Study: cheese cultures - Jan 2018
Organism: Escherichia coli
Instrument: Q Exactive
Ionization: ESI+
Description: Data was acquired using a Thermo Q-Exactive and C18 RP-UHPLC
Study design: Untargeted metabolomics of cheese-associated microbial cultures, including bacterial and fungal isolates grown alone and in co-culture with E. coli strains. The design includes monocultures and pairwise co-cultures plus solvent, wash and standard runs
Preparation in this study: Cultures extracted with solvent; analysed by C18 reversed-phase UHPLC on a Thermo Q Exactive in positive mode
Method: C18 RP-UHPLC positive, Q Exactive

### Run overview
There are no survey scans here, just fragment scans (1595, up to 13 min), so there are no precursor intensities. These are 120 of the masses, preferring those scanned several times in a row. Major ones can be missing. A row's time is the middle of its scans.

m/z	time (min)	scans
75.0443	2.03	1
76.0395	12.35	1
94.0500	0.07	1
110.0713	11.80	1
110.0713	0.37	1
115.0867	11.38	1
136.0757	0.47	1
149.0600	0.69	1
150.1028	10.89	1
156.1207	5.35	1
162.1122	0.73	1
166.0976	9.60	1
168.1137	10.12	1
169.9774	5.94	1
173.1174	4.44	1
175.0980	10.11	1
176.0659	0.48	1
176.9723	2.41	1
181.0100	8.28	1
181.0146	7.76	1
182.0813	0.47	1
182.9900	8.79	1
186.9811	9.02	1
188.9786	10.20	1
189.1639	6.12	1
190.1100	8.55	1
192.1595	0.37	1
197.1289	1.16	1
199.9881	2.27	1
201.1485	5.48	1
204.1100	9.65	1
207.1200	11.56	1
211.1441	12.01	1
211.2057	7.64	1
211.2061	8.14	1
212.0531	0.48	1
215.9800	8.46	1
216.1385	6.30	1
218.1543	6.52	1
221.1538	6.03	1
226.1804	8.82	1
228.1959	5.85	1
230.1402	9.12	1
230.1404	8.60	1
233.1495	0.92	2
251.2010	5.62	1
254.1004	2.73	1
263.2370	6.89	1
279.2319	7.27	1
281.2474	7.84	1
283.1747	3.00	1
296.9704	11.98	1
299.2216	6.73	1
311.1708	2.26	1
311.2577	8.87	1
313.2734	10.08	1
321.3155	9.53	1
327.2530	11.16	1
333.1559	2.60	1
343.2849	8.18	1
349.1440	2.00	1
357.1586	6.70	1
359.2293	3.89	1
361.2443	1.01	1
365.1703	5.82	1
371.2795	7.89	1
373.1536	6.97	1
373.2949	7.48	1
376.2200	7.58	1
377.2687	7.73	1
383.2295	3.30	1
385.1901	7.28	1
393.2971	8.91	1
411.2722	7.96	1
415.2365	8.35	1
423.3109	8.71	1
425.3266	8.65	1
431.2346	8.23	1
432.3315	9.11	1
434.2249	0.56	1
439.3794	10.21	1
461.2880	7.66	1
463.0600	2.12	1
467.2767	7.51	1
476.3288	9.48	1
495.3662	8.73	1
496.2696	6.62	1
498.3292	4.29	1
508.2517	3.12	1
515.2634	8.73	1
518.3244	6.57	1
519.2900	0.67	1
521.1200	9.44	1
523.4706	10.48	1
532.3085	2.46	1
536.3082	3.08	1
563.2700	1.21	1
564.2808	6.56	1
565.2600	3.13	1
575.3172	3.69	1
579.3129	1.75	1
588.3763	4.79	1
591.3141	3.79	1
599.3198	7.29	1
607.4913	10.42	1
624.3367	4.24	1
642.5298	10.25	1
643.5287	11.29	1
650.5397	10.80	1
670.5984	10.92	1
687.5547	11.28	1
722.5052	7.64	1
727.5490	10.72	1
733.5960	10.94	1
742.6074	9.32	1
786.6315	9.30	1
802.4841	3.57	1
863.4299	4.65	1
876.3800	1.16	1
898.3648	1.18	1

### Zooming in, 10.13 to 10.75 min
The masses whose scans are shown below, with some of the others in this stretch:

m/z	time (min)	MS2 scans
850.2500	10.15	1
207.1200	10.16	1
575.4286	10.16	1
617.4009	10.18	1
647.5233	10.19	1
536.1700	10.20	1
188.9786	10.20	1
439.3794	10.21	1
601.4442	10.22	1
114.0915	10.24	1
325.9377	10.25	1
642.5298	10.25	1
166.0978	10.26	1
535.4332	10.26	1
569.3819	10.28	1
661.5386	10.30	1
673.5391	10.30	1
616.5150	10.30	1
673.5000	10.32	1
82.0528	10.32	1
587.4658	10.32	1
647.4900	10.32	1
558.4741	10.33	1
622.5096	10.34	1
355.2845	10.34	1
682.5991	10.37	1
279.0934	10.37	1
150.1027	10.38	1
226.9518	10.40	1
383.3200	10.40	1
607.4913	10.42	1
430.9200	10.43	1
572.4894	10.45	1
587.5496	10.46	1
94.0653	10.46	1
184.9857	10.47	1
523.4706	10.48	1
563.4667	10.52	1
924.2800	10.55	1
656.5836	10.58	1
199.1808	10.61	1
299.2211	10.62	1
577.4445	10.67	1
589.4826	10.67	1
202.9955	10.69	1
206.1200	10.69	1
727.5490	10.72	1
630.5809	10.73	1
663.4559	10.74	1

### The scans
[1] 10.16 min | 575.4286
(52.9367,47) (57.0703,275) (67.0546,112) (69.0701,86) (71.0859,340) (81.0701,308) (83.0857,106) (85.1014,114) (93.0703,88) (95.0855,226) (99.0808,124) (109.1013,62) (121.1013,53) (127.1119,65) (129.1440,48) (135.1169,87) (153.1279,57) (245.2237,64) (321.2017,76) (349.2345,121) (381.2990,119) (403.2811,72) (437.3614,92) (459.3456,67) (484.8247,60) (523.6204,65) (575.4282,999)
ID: Tentative composition C33H60NaO6+.
Annotated peaks: 575.4282 C33H60NaO6+ precursor; 459.3456 C27H48NaO4+; 403.2811 C23H40NaO4+; 349.2345 C19H34NaO4+; 153.1279 C10H17O+; 135.1169 C10H15+; 127.1119 C8H15O+; 121.1013 C9H13+; 109.1013 C8H13+; 99.0808 C6H11O+; 95.0855 C7H11+; 93.0703 C7H9+; 85.1014 C6H13+; 83.0857 C6H11+; 81.0701 C6H9+; 71.0859 C5H11+; 69.0701 C5H9+; 67.0546 C5H7+; 57.0703 C4H9+

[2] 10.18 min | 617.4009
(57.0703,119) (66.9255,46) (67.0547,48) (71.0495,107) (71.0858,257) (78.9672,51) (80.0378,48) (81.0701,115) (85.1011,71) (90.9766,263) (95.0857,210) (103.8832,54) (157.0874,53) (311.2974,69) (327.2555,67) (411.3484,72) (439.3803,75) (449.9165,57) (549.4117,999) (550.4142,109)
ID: Fragments with one fitting formula: 95.0857 C7H11+, 85.1011 C6H13+, 81.0701 C6H9+, 71.0858 C5H11+, 71.0495 C4H7O+, 57.0703 C4H9+. No confident formula. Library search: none.

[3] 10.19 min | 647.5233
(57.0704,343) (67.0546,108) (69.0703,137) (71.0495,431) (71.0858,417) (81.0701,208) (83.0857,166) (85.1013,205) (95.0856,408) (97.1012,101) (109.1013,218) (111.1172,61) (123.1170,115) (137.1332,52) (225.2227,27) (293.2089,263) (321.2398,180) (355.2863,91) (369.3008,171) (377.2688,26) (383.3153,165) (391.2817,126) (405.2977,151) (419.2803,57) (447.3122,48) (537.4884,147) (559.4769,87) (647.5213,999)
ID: Tentative composition C38H72NaO6+.
Annotated peaks: 647.5213 C38H72NaO6+ precursor; 537.4884 C34H65O4+; 405.2977 C23H42NaO4+; 391.2817 C22H40NaO4+; 383.3153 C23H43O4+; 369.3008 C22H41O4+; 321.2398 C18H34NaO3+; 293.2089 C16H30NaO3+; 137.1332 C10H17+; 123.1170 C9H15+; 111.1172 C8H15+; 109.1013 C8H13+; 97.1012 C7H13+; 95.0856 C7H11+; 85.1013 C6H13+; 83.0857 C6H11+; 81.0701 C6H9+; 71.0858 C5H11+; 71.0495 C4H7O+; 69.0703 C5H9+; 67.0546 C5H7+; 57.0704 C4H9+

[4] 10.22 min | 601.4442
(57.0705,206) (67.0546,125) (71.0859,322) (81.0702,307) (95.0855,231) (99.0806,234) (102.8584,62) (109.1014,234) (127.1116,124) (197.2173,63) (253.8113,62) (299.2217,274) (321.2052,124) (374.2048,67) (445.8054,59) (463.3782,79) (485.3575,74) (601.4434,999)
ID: Tentative composition C35H62NaO6+.
Annotated peaks: 601.4434 C35H62NaO6+ precursor; 299.2217 C17H31O4+; 127.1116 C8H15O+; 109.1014 C8H13+; 99.0806 C6H11O+; 95.0855 C7H11+; 81.0702 C6H9+; 71.0859 C5H11+; 67.0546 C5H7+; 57.0705 C4H9+

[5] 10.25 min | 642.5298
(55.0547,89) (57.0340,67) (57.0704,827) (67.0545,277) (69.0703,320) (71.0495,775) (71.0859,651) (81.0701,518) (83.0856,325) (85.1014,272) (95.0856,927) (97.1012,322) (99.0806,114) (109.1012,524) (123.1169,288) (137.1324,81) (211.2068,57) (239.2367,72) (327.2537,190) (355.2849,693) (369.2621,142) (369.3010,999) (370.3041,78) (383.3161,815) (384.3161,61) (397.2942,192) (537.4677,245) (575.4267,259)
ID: Tentative composition C37H72NO7+.
Annotated peaks: 397.2942 C23H41O5+; 383.3161 C23H43O4+; 369.3010 C22H41O4+; 355.2849 C21H39O4+; 327.2537 C19H35O4+; 239.2367 C16H31O+; 137.1324 C10H17+; 123.1169 C9H15+; 109.1012 C8H13+; 99.0806 C6H11O+; 97.1012 C7H13+; 95.0856 C7H11+; 85.1014 C6H13+; 83.0856 C6H11+; 81.0701 C6H9+; 71.0859 C5H11+; 71.0495 C4H7O+; 69.0703 C5H9+; 67.0545 C5H7+; 57.0704 C4H9+; 57.0340 C3H5O+; 55.0547 C4H7+

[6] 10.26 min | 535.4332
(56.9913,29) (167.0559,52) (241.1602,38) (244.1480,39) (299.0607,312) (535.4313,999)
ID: Likely siloxane background ion. A better scan would help confirm this.

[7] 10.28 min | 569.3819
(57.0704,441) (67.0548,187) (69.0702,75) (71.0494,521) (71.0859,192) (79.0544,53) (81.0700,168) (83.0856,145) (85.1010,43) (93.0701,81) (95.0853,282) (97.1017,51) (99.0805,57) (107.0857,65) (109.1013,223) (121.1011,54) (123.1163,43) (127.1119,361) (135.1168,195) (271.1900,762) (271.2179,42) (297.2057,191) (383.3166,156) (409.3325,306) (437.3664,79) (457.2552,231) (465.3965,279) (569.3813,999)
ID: [M+Na]+ of C33H54O6; probably Tris(2-ethylhexyl)trimellitate, CCCCC(CC)COC(=O)c1ccc(C(=O)OCC(CC)CCCC)c(C(=O)OCC(CC)CCCC)c1 or a near isomer. Likely class: Benzene and substituted derivatives. A better scan would help confirm this.
Ranked candidates for C33H54O6 [M+Na]+: Tris(2-ethylhexyl)trimellitate, CCCCC(CC)COC(=O)c1ccc(C(=O)OCC(CC)CCCC)c(C(=O)OCC(CC)CCCC)c1 (11%); trioctyl benzene-1,2,4-tricarboxylate, CCCCCCCCOC(=O)c1ccc(C(=O)OCCCCCCCC)c(C(=O)OCCCCCCCC)c1 (10%); tris(6-methylheptyl) benzene-1,2,4-tricarboxylate, CC(C)CCCCCOC(=O)c1ccc(C(=O)OCCCCCC(C)C)c(C(=O)OCCCCCC(C)C)c1 (4%); trioctan-2-yl benzene-1,2,4-tricarboxylate, CCCCCCC(C)OC(=O)c1ccc(C(=O)OC(C)CCCCCC)c(C(=O)OC(C)CCCCCC)c1 (3%); tris(2-ethylhexyl) benzene-1,2,3-tricarboxylate, CCCCC(CC)COC(=O)c1cccc(C(=O)OCC(CC)CCCC)c1C(=O)OCC(CC)CCCC (3%); other (69%)
Annotated peaks: 569.3813 C33H54NaO6+ precursor; 457.2552 C25H38NaO6+; 409.3325 C25H45O4+; 383.3166 C23H43O4+; 297.2057 C17H29O4+; 271.1900 C15H27O4+; 135.1168 C10H15+; 127.1119 C8H15O+; 123.1163 C9H15+; 121.1011 C9H13+; 109.1013 C8H13+; 107.0857 C8H11+; 99.0805 C6H11O+; 97.1017 C7H13+; 95.0853 C7H11+; 93.0701 C7H9+; 85.1010 C6H13+; 83.0856 C6H11+; 81.0700 C6H9+; 79.0544 C6H7+; 71.0859 C5H11+; 71.0494 C4H7O+; 69.0702 C5H9+; 67.0548 C5H7+; 57.0704 C4H9+

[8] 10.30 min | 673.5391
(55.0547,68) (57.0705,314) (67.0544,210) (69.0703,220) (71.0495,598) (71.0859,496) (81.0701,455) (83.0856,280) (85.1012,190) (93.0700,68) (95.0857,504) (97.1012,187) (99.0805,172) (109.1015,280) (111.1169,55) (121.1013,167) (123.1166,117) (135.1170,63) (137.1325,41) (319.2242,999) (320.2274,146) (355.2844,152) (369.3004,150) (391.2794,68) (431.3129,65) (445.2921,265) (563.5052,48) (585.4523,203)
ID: Tentative composition C40H74NaO6+.
Annotated peaks: 563.5052 C36H67O4+; 445.2921 C25H42NaO5+; 431.3129 C25H44NaO4+; 369.3004 C22H41O4+; 355.2844 C21H39O4+; 319.2242 C18H32NaO3+; 137.1325 C10H17+; 135.1170 C10H15+; 123.1166 C9H15+; 121.1013 C9H13+; 111.1169 C8H15+; 109.1015 C8H13+; 99.0805 C6H11O+; 97.1012 C7H13+; 95.0857 C7H11+; 93.0700 C7H9+; 85.1012 C6H13+; 83.0856 C6H11+; 81.0701 C6H9+; 71.0859 C5H11+; 71.0495 C4H7O+; 69.0703 C5H9+; 67.0544 C5H7+; 57.0705 C4H9+; 55.0547 C4H7+

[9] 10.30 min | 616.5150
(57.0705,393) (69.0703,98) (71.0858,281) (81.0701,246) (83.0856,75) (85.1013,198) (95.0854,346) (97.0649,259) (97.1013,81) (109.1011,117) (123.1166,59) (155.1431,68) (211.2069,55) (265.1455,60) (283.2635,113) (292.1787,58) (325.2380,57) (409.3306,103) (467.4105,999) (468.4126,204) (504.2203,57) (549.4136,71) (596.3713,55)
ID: Tentative composition C35H70NO7+.
Annotated peaks: 467.4105 C29H55O4+; 325.2380 C19H33O4+; 283.2635 C18H35O2+; 155.1431 C10H19O+; 123.1166 C9H15+; 109.1011 C8H13+; 97.1013 C7H13+; 97.0649 C6H9O+; 95.0854 C7H11+; 85.1013 C6H13+; 83.0856 C6H11+; 81.0701 C6H9+; 71.0858 C5H11+; 69.0703 C5H9+; 57.0705 C4H9+

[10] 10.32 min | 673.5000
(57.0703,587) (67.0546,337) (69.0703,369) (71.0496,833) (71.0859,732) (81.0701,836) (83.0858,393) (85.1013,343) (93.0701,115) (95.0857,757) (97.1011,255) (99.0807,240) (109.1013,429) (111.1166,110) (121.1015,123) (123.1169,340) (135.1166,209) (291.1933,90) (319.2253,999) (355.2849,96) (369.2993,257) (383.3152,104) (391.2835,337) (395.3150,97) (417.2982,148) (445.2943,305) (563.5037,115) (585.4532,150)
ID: Fragments with one fitting formula: 135.1166 C10H15+, 123.1169 C9H15+, 121.1015 C9H13+, 111.1166 C8H15+, 109.1013 C8H13+, 99.0807 C6H11O+, 97.1011 C7H13+, 95.0857 C7H11+, 93.0701 C7H9+, 85.1013 C6H13+, 83.0858 C6H11+, 81.0701 C6H9+, 71.0859 C5H11+, 71.0496 C4H7O+, 69.0703 C5H9+, 67.0546 C5H7+, 57.0703 C4H9+. Tentative formulas, best first: C39H70NaO7+, score 0.14. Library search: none.

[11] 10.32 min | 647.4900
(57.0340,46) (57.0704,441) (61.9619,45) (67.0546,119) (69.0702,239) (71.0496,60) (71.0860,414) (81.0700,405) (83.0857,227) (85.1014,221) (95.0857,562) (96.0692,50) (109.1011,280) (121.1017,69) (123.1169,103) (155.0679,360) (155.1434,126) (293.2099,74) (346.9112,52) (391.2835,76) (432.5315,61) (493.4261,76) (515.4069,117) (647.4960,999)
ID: Fragments with one fitting formula: 155.1434 C10H19O+, 123.1169 C9H15+, 121.1017 C9H13+, 109.1011 C8H13+, 95.0857 C7H11+, 85.1014 C6H13+, 83.0857 C6H11+, 81.0700 C6H9+, 71.0860 C5H11+, 71.0496 C4H7O+, 69.0702 C5H9+, 67.0546 C5H7+, 57.0704 C4H9+, 57.0340 C3H5O+. No confident formula. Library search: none.

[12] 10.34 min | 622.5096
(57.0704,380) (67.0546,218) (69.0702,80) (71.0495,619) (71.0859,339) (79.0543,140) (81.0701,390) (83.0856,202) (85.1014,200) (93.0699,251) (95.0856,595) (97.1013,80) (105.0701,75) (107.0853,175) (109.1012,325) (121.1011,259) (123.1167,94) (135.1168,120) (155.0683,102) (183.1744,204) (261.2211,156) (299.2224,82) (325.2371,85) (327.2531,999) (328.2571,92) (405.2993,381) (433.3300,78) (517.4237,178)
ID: Fragments with one fitting formula: 135.1168 C10H15+, 123.1167 C9H15+, 121.1011 C9H13+, 109.1012 C8H13+, 107.0853 C8H11+, 105.0701 C8H9+, 97.1013 C7H13+, 95.0856 C7H11+, 93.0699 C7H9+, 85.1014 C6H13+, 83.0856 C6H11+, 81.0701 C6H9+, 79.0543 C6H7+, 71.0859 C5H11+, 71.0495 C4H7O+, 69.0702 C5H9+, 67.0546 C5H7+, 57.0704 C4H9+. No confident formula. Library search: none.

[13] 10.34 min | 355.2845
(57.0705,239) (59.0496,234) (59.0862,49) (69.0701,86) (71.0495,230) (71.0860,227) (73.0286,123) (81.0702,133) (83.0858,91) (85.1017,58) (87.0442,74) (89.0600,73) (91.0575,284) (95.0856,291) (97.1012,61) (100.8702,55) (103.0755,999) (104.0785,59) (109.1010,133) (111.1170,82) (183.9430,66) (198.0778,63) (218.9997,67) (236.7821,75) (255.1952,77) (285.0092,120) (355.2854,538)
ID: Tentative composition C21H39O4+.
Annotated peaks: 355.2854 C21H39O4+ precursor; 255.1952 C15H27O3+; 111.1170 C8H15+; 109.1010 C8H13+; 103.0755 C5H11O2+; 97.1012 C7H13+; 95.0856 C7H11+; 87.0442 C4H7O2+; 85.1017 C6H13+; 83.0858 C6H11+; 81.0702 C6H9+; 73.0286 C3H5O2+; 71.0860 C5H11+; 71.0495 C4H7O+; 69.0701 C5H9+; 59.0862 C4H11+; 59.0496 C3H7O+; 57.0705 C4H9+

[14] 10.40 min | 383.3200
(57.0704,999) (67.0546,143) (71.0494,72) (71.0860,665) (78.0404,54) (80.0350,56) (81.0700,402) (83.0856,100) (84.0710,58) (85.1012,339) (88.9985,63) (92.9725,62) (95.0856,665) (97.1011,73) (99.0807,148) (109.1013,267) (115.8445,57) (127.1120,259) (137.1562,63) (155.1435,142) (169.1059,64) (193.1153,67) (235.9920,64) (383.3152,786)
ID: Fragments with one fitting formula: 155.1435 C10H19O+, 127.1120 C8H15O+, 109.1013 C8H13+, 99.0807 C6H11O+, 97.1011 C7H13+, 95.0856 C7H11+, 85.1012 C6H13+, 83.0856 C6H11+, 81.0700 C6H9+, 71.0860 C5H11+, 71.0494 C4H7O+, 67.0546 C5H7+, 57.0704 C4H9+. No confident formula. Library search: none.

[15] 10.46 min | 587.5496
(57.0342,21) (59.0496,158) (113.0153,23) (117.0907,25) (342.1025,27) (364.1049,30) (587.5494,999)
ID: Tentatively N-[2-(hexadecanoylamino)ethyl]octadecanamide, CCCCCCCCCCCCCCCCCC(=O)NCCNC(=O)CCCCCCCCCCCCCCC or a related isomer (C36H72N2O2, [M+Na]+). This ion alone may not settle the call.
Annotated peaks: 587.5494 C36H72N2NaO2+ precursor; 117.0907 C6H13O2+; 59.0496 C3H7O+; 57.0342 C3H5O+

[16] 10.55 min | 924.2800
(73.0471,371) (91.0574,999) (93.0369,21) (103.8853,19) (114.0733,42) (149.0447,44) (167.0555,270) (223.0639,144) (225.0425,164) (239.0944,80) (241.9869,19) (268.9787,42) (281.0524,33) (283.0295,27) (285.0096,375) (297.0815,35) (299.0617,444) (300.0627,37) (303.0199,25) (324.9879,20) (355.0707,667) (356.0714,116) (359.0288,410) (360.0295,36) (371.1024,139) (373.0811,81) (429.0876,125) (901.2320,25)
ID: Likely siloxane background ion.

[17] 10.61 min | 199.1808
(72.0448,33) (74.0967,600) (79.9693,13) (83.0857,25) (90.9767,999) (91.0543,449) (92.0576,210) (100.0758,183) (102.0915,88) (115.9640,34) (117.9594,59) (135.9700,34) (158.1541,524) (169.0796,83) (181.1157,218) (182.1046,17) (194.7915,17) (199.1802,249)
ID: Tentative composition C11H23N2O+. Likely class: Organic carbonic acids and derivatives.
Annotated peaks: 199.1802 C11H23N2O+ precursor; 158.1541 C9H20NO+ (C2H3N lost); 102.0915 C5H12NO+ (C6H11N lost); 100.0758 C5H10NO+ (C6H13N lost); 91.0543 C7H7+; 74.0967 C4H12N+

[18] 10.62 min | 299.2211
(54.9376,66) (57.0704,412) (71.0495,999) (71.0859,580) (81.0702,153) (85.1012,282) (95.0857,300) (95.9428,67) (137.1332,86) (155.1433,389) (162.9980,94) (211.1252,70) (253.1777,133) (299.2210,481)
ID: Tentative composition C17H31O4+.
Annotated peaks: 299.2210 C17H31O4+ precursor; 155.1433 C10H19O+; 137.1332 C10H17+; 95.0857 C7H11+; 85.1012 C6H13+; 81.0702 C6H9+; 71.0859 C5H11+; 71.0495 C4H7O+; 57.0704 C4H9+

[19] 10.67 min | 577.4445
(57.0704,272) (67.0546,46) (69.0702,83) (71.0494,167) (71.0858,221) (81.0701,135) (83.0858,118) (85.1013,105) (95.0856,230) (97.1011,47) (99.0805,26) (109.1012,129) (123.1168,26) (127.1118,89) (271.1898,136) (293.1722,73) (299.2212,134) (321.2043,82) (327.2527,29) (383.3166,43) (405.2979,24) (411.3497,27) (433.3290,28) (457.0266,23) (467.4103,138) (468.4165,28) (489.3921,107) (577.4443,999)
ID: Tentative composition C33H62NaO6+.
Annotated peaks: 577.4443 C33H62NaO6+ precursor; 467.4103 C29H55O4+; 433.3290 C25H46NaO4+; 405.2979 C23H42NaO4+; 383.3166 C23H43O4+; 327.2527 C19H35O4+; 321.2043 C17H30NaO4+; 299.2212 C17H31O4+; 293.1722 C15H26NaO4+; 271.1898 C15H27O4+; 127.1118 C8H15O+; 123.1168 C9H15+; 109.1012 C8H13+; 99.0805 C6H11O+; 97.1011 C7H13+; 95.0856 C7H11+; 85.1013 C6H13+; 83.0858 C6H11+; 81.0701 C6H9+; 71.0858 C5H11+; 71.0494 C4H7O+; 69.0702 C5H9+; 67.0546 C5H7+; 57.0704 C4H9+

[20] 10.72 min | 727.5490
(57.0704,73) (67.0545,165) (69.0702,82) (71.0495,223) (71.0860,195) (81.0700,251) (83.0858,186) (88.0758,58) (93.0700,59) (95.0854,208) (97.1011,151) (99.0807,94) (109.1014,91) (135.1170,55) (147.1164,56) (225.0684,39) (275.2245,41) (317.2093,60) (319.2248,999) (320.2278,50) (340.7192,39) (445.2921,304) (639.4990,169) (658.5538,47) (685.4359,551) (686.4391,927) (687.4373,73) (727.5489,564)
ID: Fragments with one fitting formula: 147.1164 C11H15+, 135.1170 C10H15+, 109.1014 C8H13+, 99.0807 C6H11O+, 97.1011 C7H13+, 95.0854 C7H11+, 93.0700 C7H9+, 88.0758 C4H10NO+, 83.0858 C6H11+, 81.0700 C6H9+, 71.0860 C5H11+, 71.0495 C4H7O+, 69.0702 C5H9+, 67.0545 C5H7+, 57.0704 C4H9+. No confident formula. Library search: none.

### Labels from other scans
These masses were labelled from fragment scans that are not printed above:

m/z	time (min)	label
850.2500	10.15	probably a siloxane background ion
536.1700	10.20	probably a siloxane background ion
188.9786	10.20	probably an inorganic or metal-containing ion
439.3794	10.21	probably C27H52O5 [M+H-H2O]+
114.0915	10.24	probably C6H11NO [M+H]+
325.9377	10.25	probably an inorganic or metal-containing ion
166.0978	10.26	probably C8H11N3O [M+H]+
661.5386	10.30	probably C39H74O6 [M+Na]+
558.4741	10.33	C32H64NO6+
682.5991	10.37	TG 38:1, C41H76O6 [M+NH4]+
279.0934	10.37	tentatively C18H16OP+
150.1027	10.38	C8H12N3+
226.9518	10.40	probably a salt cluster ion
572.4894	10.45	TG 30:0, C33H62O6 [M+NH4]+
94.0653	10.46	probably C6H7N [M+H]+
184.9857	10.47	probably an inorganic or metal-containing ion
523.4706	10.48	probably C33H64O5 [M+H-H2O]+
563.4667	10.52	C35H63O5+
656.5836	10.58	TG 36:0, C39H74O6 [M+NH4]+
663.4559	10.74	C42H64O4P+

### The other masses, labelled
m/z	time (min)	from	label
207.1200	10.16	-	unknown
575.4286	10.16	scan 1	tentatively C33H60NaO6+
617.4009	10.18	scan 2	unknown
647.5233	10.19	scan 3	tentatively C38H72NaO6+
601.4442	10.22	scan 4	tentatively C35H62NaO6+
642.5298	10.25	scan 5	tentatively C37H72NO7+
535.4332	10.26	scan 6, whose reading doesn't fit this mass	unknown
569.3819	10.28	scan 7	likely Tris(2-ethylhexyl)trimellitate or an isomer, C33H54O6 [M+Na]+, usually a lab contaminant
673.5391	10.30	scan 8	tentatively C40H74NaO6+
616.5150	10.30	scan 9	tentatively C35H70NO7+
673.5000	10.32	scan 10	unknown
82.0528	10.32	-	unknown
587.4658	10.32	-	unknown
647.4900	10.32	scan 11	unknown
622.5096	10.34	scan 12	unknown
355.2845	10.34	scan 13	tentatively C21H39O4+
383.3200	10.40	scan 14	unknown
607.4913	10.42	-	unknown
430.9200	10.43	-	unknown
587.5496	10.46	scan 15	tentatively N-[2-(hexadecanoylamino)ethyl]octadecanamide or an isomer, C36H72N2O2 [M+Na]+, usually a lab contaminant
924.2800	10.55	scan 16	probably a siloxane background ion
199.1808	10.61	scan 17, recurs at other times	tentatively C11H23N2O+ (perhaps background, or a peak's tail)
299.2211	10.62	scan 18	tentatively C17H31O4+
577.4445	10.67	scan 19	tentatively C33H62NaO6+
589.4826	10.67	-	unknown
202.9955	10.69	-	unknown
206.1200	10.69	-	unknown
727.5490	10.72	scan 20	unknown
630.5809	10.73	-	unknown